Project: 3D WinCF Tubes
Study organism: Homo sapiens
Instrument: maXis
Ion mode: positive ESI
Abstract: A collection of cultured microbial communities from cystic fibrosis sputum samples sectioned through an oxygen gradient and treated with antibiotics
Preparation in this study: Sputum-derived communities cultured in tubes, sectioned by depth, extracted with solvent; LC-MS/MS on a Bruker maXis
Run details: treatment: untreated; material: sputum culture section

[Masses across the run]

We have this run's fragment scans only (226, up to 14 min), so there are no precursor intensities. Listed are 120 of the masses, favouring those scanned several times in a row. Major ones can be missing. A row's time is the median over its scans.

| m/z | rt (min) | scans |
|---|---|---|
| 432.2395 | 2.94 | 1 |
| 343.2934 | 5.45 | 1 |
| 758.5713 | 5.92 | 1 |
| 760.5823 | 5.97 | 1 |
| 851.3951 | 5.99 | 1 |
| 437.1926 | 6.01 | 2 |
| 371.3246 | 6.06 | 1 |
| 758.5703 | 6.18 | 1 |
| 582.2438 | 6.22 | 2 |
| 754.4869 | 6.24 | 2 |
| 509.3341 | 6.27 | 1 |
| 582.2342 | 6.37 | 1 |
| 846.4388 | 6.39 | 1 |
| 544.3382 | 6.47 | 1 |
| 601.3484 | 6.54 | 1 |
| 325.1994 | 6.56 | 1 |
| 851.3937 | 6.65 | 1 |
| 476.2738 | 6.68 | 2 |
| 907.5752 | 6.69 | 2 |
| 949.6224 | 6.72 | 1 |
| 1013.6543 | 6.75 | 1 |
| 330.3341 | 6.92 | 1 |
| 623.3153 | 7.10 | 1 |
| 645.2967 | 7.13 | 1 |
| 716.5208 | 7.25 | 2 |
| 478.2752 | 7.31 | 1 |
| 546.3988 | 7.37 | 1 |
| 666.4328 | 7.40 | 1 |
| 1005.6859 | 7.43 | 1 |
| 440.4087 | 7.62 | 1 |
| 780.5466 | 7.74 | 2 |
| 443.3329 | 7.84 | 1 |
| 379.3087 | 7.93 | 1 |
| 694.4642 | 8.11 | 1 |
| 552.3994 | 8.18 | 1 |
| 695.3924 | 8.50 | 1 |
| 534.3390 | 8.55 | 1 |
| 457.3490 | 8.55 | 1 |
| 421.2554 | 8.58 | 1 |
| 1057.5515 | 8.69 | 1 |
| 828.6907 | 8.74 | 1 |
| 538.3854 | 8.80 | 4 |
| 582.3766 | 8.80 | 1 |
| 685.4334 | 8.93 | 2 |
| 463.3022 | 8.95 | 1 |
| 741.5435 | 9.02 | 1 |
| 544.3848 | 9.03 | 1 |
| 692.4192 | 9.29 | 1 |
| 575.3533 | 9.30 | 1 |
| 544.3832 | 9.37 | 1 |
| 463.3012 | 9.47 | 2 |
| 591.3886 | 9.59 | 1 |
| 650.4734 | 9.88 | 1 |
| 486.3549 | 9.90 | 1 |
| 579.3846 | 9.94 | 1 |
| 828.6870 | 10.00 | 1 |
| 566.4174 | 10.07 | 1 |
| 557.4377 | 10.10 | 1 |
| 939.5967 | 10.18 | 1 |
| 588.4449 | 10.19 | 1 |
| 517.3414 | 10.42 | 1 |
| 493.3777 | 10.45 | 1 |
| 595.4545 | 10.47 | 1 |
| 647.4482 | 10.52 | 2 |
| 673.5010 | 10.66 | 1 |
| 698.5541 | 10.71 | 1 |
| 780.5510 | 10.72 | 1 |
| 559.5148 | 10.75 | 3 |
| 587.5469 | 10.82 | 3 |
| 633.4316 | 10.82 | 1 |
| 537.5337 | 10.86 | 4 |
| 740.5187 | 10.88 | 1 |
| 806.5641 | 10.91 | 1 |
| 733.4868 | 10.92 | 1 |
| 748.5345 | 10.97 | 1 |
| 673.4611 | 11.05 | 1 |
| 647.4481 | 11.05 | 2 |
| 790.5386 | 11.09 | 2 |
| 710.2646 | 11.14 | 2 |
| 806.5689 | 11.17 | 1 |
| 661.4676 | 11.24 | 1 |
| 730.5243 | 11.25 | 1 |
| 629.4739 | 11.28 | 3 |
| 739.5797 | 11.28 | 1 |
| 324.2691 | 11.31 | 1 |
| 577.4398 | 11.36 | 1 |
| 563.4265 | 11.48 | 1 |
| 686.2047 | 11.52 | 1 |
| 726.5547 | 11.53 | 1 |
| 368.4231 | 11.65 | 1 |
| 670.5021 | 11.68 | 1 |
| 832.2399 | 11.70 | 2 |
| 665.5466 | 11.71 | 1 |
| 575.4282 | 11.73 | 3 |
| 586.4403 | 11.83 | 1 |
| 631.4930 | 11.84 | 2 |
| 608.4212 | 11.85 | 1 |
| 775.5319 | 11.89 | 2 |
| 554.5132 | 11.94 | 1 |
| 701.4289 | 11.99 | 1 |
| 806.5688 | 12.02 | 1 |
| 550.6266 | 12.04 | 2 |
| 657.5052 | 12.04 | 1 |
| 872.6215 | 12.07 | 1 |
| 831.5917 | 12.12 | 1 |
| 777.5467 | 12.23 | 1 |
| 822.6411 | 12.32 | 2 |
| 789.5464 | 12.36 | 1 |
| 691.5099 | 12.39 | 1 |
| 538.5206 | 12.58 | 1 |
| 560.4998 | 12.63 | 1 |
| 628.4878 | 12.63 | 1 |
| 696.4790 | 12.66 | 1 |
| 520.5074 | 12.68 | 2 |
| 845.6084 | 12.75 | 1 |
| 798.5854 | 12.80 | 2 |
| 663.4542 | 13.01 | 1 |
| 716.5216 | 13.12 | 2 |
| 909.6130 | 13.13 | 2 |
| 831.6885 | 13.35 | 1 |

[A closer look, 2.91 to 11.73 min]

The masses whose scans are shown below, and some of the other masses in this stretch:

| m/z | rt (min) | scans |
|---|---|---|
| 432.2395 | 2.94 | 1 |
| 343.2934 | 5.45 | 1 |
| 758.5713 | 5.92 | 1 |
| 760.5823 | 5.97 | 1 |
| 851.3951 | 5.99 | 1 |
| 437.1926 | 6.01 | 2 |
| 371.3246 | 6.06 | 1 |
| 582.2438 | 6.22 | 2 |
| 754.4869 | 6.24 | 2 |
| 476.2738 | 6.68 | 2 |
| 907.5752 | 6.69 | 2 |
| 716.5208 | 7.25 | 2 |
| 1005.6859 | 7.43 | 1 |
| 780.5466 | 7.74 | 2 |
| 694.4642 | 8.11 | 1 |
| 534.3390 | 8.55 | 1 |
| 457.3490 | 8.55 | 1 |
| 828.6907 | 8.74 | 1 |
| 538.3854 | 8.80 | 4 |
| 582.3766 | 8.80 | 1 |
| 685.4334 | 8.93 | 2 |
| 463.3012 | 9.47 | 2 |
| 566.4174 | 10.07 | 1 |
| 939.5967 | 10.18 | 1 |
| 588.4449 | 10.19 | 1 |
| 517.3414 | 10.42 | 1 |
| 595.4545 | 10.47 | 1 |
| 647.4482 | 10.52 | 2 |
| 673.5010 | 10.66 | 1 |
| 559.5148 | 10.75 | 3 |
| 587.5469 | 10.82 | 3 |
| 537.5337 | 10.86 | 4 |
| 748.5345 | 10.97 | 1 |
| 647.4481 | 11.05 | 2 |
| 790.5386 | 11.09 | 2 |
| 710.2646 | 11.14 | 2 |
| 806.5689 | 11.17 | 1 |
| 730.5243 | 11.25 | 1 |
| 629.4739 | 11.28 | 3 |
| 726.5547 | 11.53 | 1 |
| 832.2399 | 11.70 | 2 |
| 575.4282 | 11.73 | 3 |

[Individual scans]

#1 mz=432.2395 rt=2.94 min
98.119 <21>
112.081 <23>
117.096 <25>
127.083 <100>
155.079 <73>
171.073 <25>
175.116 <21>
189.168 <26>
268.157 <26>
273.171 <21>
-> No annotation.

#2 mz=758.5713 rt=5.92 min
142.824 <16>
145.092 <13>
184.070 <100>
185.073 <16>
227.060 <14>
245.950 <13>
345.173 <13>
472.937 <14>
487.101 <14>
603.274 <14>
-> Tentative composition C42H81NO8P+. Much of the strong signal is not assigned to this ion.

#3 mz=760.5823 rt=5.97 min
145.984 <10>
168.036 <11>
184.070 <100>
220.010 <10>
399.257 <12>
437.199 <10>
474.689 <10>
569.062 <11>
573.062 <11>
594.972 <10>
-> Tentative composition C42H83NO8P+.

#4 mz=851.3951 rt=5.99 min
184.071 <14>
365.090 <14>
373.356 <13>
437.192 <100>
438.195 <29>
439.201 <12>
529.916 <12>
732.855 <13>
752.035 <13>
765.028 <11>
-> Tentative composition C48H60NaO12+. This scan alone may not settle the call. Estimated probability 0.77.
Peak assignments:
  m/z 365.090 C26H14NaO+

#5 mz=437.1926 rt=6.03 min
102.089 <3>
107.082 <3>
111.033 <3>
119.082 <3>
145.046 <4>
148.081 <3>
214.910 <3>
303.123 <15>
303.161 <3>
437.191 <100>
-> Tentative composition C24H30NaO6+. This scan alone may not settle the call.

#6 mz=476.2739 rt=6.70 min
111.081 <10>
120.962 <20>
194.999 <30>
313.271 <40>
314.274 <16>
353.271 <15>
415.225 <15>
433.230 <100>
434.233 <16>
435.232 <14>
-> Probably LPE 16:0, C21H44NO7P, as [M+Na]+. Estimated probability 0.82.
Peak assignments:
  m/z 433.230 C19H39NaO7P+
  m/z 313.271 C19H37O3+
  m/z 111.081 C7H11O+

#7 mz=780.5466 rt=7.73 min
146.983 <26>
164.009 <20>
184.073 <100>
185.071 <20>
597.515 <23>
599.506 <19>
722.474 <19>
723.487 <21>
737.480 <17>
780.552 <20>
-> Tentatively the lipid PC 36:5 (C44H78NO8P, [M+H]+). This scan alone may not settle the call. Estimated probability 0.59.
Peak assignments:
  m/z 780.552 C44H79NO8P+ (precursor)
  m/z 722.474 C40H69NO8P+
  m/z 164.009 C4H7NO4P+
  m/z 146.983 C4H4O4P+

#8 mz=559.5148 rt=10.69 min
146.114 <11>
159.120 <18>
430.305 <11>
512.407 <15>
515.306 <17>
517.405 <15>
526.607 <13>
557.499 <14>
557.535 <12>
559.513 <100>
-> Tentative composition C34H68N2NaO2+. Another ion of the same compound would help confirm this.

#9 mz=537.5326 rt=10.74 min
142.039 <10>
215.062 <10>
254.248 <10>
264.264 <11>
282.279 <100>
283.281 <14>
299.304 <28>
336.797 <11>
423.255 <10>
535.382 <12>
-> Ion C34H69N2O2+, likely [M+H]+ of C34H68N2O2; structure open. This scan alone may not settle the call. Estimated probability 0.72.
Candidates for C34H68N2O2 [M+H]+, with the chance of each:
  N-[2-(hexadecanoylamino)ethyl]hexadecanamide, CCCCCCCCCCCCCCCC(=O)NCCNC(=O)CCCCCCCCCCCCCCC (22%)
  2-hexyl-N-[2-(2-hexyldecanoylamino)ethyl]decanamide, CCCCCCCCC(CCCCCC)C(=O)NCCNC(=O)C(CCCCCC)CCCCCCCC (3%)
  not listed (75%)
Peak assignments:
  m/z 299.304 C18H39N2O+
  m/z 282.279 C18H36NO+
  m/z 254.248 C16H32NO+

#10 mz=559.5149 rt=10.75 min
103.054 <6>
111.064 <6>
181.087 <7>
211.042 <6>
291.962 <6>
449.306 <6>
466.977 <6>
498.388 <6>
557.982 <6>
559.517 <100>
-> Tentative composition C34H68N2NaO2+. Another ion of the same compound would help confirm this.

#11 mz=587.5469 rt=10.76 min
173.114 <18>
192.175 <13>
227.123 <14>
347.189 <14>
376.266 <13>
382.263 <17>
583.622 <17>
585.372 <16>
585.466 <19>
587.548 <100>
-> Composition C36H72N2NaO2+; not identified further. Another ion of the same compound would help confirm this. Much of the strong signal is not assigned to this ion.

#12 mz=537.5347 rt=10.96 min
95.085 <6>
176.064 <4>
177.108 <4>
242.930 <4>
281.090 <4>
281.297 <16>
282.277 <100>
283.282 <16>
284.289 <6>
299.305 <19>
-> [M+H]+ of C34H68N2O2; a weak lead is N-[2-(hexadecanoylamino)ethyl]hexadecanamide, CCCCCCCCCCCCCCCC(=O)NCCNC(=O)CCCCCCCCCCCCCCC or something close to it. Estimated probability 0.68. Likely class: Fatty Acyls.
Peak assignments:
  m/z 299.305 C18H39N2O+
  m/z 282.277 C18H36NO+
  m/z 95.085 C7H11+

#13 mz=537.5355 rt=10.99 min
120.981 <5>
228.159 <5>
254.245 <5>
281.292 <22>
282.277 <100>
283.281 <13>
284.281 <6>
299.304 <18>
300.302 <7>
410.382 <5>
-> [M+H]+ of C34H68N2O2; a weak lead is N-[2-(hexadecanoylamino)ethyl]hexadecanamide, CCCCCCCCCCCCCCCC(=O)NCCNC(=O)CCCCCCCCCCCCCCC or something close to it. Estimated probability 0.61. Likely class: Fatty Acyls.
Peak assignments:
  m/z 299.304 C18H39N2O+
  m/z 282.277 C18H36NO+
  m/z 281.292 C18H37N2+
  m/z 254.245 C16H32NO+

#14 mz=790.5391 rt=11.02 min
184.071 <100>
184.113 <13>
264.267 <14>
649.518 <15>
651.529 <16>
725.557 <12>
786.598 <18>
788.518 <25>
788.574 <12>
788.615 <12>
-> Tentative composition C45H77NO8P+.

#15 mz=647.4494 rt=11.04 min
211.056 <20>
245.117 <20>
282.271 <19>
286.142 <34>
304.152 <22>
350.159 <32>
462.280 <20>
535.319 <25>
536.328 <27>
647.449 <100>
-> Tentative composition C36H64NaO8+. Another ion of the same compound would help confirm this.

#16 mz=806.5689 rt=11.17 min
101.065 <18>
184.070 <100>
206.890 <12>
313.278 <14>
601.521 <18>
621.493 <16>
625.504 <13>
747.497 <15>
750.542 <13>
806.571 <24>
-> Tentative composition C46H81NO8P+.

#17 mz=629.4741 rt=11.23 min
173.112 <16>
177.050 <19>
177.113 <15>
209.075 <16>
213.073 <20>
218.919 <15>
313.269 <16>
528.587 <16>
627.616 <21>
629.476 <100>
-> Tentative composition C37H66NaO6+. Another ion of the same compound would help confirm this.

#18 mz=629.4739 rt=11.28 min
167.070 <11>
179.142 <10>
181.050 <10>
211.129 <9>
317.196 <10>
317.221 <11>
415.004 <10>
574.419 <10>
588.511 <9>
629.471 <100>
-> Tentative composition C37H66NaO6+. Another ion of the same compound would help confirm this.

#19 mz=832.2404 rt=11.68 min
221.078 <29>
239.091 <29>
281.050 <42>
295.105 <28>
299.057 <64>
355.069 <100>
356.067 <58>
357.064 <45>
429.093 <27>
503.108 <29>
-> Unassigned.

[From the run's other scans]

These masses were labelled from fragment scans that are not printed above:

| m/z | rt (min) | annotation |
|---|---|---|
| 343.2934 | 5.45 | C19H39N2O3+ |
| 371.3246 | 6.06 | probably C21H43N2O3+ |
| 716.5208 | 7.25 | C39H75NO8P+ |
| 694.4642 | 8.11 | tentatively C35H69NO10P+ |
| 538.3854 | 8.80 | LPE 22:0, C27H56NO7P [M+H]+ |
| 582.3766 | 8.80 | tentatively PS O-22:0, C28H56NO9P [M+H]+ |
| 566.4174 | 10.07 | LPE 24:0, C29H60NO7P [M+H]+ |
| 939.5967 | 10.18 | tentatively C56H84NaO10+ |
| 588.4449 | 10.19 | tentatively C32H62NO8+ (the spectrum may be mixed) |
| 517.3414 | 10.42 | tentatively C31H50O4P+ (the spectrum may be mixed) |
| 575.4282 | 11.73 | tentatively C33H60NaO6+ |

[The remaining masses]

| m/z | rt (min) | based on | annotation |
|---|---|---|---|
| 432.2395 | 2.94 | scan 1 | unlabelled |
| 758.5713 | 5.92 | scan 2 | tentatively C42H81NO8P+ (the spectrum may be mixed) |
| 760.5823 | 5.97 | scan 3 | tentatively C42H83NO8P+ |
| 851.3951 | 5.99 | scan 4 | tentatively C48H60NaO12+ |
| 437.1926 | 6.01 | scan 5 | tentatively C24H30NaO6+ |
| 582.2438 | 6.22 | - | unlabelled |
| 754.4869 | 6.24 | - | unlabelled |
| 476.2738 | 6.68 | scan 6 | likely LPE 16:0, C21H44NO7P [M+Na]+ |
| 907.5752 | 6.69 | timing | probably [2M+H]+ of the molecule that gives 476.2738 (likely LPE 16:0) |
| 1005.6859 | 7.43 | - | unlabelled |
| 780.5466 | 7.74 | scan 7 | tentatively PC 36:5, C44H78NO8P [M+H]+ |
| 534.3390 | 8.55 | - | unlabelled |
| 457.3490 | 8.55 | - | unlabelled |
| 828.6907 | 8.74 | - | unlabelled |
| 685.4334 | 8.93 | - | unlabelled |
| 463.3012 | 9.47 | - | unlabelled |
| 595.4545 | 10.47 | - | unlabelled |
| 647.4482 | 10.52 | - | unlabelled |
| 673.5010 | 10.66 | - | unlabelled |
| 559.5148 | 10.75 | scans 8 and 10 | tentatively C34H68N2NaO2+ |
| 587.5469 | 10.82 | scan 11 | probably C36H72N2NaO2+ (the spectrum may be mixed) |
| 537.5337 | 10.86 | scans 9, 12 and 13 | tentatively N-[2-(hexadecanoylamino)ethyl]hexadecanamide or an isomer, C34H68N2O2 [M+H]+, usually a lab contaminant |
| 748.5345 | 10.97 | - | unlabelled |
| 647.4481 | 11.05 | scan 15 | tentatively C36H64NaO8+ |
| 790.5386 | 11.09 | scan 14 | tentatively C45H77NO8P+ |
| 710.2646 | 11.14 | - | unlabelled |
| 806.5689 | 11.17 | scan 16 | tentatively C46H81NO8P+ |
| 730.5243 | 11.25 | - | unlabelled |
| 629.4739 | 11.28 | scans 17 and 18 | tentatively C37H66NaO6+ |
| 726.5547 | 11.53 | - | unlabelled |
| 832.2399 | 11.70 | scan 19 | unlabelled |

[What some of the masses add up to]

- At 6.68 min, 2 masses probably come from one molecule, likely LPE 16:0 (C21H44NO7P): 476.2738 [M+Na]+ and 907.5752 [2M+H]+.